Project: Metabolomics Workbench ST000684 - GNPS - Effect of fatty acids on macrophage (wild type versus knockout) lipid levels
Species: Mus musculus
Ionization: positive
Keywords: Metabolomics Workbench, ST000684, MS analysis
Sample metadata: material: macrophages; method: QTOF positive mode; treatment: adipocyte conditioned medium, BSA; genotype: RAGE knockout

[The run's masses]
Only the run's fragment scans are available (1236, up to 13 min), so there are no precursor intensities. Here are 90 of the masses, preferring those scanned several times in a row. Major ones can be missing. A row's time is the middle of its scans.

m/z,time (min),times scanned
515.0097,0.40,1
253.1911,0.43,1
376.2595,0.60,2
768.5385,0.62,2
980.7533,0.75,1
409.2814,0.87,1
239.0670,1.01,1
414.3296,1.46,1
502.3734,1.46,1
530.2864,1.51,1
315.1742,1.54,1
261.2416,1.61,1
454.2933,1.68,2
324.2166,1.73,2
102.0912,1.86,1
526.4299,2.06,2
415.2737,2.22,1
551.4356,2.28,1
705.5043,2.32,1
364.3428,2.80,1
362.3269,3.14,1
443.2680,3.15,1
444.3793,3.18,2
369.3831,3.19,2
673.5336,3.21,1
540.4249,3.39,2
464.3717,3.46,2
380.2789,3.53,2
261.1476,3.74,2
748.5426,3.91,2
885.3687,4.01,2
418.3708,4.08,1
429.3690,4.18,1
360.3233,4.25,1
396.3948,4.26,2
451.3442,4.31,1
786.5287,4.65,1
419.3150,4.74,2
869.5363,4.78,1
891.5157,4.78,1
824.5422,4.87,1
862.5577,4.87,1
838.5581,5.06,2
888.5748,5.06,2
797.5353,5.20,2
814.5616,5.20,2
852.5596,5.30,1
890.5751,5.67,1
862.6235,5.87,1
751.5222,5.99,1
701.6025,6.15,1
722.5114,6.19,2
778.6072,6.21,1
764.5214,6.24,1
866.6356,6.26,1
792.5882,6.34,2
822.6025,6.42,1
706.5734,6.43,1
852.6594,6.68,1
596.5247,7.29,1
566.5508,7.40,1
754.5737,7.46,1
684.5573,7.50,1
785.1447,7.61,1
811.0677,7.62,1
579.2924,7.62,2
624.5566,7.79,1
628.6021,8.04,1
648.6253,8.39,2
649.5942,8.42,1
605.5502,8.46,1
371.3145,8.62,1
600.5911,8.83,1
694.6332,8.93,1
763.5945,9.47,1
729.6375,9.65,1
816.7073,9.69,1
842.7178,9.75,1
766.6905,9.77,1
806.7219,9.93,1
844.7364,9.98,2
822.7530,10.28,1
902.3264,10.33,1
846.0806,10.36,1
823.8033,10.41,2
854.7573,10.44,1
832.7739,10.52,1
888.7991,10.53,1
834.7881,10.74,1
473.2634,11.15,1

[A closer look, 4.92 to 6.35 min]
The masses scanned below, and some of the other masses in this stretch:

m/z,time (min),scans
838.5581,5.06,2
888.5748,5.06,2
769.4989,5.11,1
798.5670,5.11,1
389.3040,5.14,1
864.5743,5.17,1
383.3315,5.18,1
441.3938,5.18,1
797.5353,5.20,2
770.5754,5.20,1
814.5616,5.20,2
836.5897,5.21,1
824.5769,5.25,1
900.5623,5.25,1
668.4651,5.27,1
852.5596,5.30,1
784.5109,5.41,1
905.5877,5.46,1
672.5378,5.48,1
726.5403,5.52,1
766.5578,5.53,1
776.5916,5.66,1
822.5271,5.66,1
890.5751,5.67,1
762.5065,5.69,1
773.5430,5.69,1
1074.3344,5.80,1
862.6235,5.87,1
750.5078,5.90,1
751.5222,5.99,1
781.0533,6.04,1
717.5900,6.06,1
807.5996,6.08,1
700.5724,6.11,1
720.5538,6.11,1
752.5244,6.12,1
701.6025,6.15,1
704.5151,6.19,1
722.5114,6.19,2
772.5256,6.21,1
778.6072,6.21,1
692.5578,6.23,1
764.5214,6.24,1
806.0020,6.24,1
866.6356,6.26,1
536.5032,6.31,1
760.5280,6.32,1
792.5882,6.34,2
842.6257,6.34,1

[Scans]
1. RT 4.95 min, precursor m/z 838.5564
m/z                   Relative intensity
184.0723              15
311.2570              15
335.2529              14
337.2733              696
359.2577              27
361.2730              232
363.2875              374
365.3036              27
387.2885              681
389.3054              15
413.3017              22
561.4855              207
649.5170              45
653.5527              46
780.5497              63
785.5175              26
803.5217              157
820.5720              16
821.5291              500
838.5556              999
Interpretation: Composition C46H81NO10P+; not identified further. (p = 0.98).
Peaks:
m/z 838.5556 C46H81NO10P+ precursor
m/z 821.5291 C46H78O10P+
m/z 803.5217 C46H76O9P+
m/z 780.5497 C44H79NO8P+
m/z 653.5527 C43H73O4+
m/z 561.4855 C36H65O4+
m/z 387.2885 C25H39O3+
m/z 363.2875 C23H39O3+
m/z 361.2730 C23H37O3+
m/z 337.2733 C21H37O3+

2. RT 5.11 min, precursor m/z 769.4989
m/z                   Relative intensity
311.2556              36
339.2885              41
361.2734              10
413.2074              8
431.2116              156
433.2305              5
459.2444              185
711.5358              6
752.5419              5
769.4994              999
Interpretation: C40H75NaO10P+; most likely C40H75O10P as [M+Na]+. No structure assigned. (p = 0.91).
Peaks:
m/z 769.4994 C40H75NaO10P+ precursor
m/z 459.2444 C21H41NaO7P+
m/z 361.2734 C23H37O3+
m/z 339.2885 C21H39O3+

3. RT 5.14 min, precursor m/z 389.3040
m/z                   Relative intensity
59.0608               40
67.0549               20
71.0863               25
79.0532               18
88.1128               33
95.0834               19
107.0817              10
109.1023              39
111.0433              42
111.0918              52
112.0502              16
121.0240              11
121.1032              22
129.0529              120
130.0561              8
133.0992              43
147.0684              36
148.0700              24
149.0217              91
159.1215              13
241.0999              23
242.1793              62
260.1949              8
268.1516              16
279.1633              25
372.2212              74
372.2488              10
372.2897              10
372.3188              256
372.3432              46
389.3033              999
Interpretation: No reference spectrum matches. Formula: undetermined. Small ions: 111.0918 C6H11N2+, 88.1128 C5H14N+, 71.0863 C5H11+, 67.0549 C5H7+, 59.0608 C2H7N2+.

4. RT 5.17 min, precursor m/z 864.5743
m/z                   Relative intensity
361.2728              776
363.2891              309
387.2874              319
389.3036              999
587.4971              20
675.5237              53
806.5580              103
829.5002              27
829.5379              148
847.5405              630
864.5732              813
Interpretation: Ion formula probably C48H83NO10P+.
Peaks:
m/z 864.5732 C48H83NO10P+ precursor
m/z 829.5379 C48H78O9P+
m/z 389.3036 C25H41O3+
m/z 387.2874 C25H39O3+
m/z 363.2891 C23H39O3+
m/z 361.2728 C23H37O3+

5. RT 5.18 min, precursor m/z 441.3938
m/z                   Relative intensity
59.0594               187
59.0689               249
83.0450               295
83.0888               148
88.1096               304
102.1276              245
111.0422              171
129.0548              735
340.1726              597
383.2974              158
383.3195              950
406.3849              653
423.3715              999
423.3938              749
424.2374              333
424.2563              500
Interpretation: Ion formula probably C27H53O4+. Another ion of the same compound would help confirm this.

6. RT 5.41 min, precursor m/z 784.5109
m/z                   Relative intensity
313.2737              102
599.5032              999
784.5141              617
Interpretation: Composition C42H75NO10P+; not identified further. (p = 1.00). Class: Glycerophospholipids.
Peaks:
m/z 784.5141 C42H75NO10P+ precursor
m/z 599.5032 C39H67O4+
m/z 313.2737 C19H37O3+

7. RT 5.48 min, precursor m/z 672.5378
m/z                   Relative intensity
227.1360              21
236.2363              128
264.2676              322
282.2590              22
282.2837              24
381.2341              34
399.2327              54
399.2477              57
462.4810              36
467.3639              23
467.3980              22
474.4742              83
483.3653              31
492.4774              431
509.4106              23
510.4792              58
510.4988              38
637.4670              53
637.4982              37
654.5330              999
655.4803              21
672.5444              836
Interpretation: Fragments are those of a hexosylceramide. Mass fits HexCer 32:1;O2, C38H73NO8, as [M+H]+. Only the total of carbons and double bonds is known.
Peaks:
m/z 672.5444 C38H74NO8+ precursor
m/z 654.5330 C38H72NO7+
m/z 492.4774 C32H62NO2+
m/z 264.2676 C18H34N+
m/z 236.2363 C16H30N+

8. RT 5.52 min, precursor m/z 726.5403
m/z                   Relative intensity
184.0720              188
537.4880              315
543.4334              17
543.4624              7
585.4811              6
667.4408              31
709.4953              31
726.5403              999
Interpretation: Formula only (level 4): ion C41H77NO7P+; adduct uncertain.
Peaks:
m/z 726.5403 C41H77NO7P+ precursor
m/z 537.4880 C34H65O4+
m/z 184.0720 C5H15NO4P+

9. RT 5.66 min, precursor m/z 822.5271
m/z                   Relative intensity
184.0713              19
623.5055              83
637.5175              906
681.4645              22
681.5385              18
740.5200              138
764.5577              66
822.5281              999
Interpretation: [M+H]+ of PS 39:6, C45H76NO10P (rule-based lipid annotation).
Peaks:
m/z 822.5281 C45H77NO10P+ precursor
m/z 740.5200 C41H75NO8P+

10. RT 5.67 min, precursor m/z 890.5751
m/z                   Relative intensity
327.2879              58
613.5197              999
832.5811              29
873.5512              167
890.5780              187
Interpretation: C46H85NO13P+; most likely C46H81O13P as [M+NH4]+. No structure assigned. (p = 0.99).
Peaks:
m/z 890.5780 C46H85NO13P+ precursor
m/z 873.5512 C46H82O13P+
m/z 613.5197 C40H69O4+
m/z 327.2879 C20H39O3+

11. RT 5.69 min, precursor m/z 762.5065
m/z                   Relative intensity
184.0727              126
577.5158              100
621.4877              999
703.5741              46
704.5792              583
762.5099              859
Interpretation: Composition C43H73NO8P+; not identified further. (p = 0.98).
Peaks:
m/z 762.5099 C43H73NO8P+ precursor
m/z 621.4877 C41H65O4+
m/z 577.5158 C37H69O4+
m/z 184.0727 C5H15NO4P+

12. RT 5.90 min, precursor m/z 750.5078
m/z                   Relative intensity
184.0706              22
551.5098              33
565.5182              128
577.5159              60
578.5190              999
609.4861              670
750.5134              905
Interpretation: PE 37:6, C42H72NO8P, [M+H]+; phosphatidylethanolamine by its class-specific fragments. Sum composition; the individual chains are not resolved.
Peaks:
m/z 750.5134 C42H73NO8P+ precursor
m/z 609.4861 C40H65O4+
m/z 577.5159 C37H69O4+
m/z 565.5182 C36H69O4+

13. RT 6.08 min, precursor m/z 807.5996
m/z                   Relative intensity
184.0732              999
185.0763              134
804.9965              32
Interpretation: Tentatively the lipid SM 41:6;O3 (C46H83N2O7P, [M+H]+). (p = 0.51).
Peaks:
m/z 184.0732 C5H15NO4P+

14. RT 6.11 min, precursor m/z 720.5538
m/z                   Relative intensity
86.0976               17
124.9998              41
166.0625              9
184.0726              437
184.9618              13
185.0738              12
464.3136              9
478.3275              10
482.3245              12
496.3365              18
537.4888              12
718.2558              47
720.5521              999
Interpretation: [M+H]+ of PC 31:0, C39H78NO8P (rule-based lipid annotation).
Peaks:
m/z 720.5521 C39H79NO8P+ precursor
m/z 496.3365 C24H51NO7P+
m/z 184.0726 C5H15NO4P+
m/z 124.9998 C2H6O4P+

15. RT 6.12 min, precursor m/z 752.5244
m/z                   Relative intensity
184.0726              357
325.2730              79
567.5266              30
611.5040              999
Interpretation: Composition C42H75NO8P+; not identified further. (p = 1.00).
Peaks:
m/z 611.5040 C40H67O4+
m/z 325.2730 C20H37O3+
m/z 184.0726 C5H15NO4P+

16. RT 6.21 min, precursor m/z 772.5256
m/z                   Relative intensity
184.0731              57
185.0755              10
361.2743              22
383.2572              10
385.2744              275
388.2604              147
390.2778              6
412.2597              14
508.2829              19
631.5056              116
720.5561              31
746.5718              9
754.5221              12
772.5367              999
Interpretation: Composition C45H75NO7P+; not identified further. (p = 1.00).
Peaks:
m/z 508.2829 C27H43NO6P+
m/z 412.2597 C22H39NO4P+
m/z 385.2744 C25H37O3+
m/z 361.2743 C23H37O3+
m/z 184.0731 C5H15NO4P+

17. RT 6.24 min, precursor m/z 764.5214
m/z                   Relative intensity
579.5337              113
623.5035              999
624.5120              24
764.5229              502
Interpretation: phosphatidylethanolamine; PE 38:6; C43H74NO8P; [M+H]+. Sum composition; the individual chains are not resolved.
Peaks:
m/z 764.5229 C43H75NO8P+ precursor
m/z 623.5035 C41H67O4+
m/z 579.5337 C37H71O4+

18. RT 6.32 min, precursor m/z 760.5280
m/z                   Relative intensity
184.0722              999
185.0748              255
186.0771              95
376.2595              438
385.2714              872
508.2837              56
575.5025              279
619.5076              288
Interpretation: Composition C44H75NO7P+; not identified further. (p = 0.91).
Peaks:
m/z 619.5076 C42H67O3+
m/z 575.5025 C37H67O4+
m/z 508.2837 C27H43NO6P+
m/z 376.2595 C19H39NO4P+
m/z 184.0722 C5H15NO4P+

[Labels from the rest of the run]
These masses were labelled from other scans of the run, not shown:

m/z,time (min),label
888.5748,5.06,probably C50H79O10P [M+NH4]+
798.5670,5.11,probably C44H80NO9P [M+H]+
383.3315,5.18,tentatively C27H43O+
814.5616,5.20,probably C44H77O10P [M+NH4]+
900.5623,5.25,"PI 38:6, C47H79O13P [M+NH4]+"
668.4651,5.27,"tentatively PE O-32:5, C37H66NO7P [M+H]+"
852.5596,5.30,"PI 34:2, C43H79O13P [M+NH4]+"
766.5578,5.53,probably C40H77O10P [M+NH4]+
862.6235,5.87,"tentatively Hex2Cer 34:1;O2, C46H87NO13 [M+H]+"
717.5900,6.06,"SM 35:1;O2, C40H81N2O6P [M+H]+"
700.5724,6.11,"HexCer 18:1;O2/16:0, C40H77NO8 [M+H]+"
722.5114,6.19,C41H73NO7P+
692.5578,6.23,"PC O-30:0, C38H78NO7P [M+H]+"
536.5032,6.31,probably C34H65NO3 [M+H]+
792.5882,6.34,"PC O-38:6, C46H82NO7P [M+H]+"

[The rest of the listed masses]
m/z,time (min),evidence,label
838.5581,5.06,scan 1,C46H81NO10P+
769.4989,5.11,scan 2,probably C40H75O10P [M+Na]+
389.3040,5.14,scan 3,not assigned
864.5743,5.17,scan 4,tentatively C48H83NO10P+
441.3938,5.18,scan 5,tentatively C27H53O4+
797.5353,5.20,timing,probably [M+H]+ of the molecule that gives 814.5616 (C44H77O10P)
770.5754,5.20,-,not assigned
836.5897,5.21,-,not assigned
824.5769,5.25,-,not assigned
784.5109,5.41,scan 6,C42H75NO10P+
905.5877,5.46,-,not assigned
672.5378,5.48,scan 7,"HexCer 32:1;O2, C38H73NO8 [M+H]+"
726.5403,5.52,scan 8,C41H77NO7P+
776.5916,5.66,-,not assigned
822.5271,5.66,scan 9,"PS 39:6, C45H76NO10P [M+H]+"
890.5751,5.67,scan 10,probably C46H81O13P [M+NH4]+
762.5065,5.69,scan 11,C43H73NO8P+
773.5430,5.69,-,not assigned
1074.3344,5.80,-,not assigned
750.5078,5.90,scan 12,"PE 37:6, C42H72NO8P [M+H]+"
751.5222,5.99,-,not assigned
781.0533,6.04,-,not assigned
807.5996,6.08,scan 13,"tentatively SM 41:6;O3, C46H83N2O7P [M+H]+"
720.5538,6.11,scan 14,"PC 31:0, C39H78NO8P [M+H]+"
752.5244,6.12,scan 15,C42H75NO8P+
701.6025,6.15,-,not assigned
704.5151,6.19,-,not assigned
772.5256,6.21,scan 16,C45H75NO7P+
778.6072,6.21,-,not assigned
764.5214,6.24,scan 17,"PE 38:6, C43H74NO8P [M+H]+"
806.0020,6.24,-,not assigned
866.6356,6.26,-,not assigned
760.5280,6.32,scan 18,C44H75NO7P+
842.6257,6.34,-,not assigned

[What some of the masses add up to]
- At 5.20 min, 2 masses probably come from one molecule, C44H77O10P: 814.5616 [M+NH4]+ and 797.5353 [M+H]+.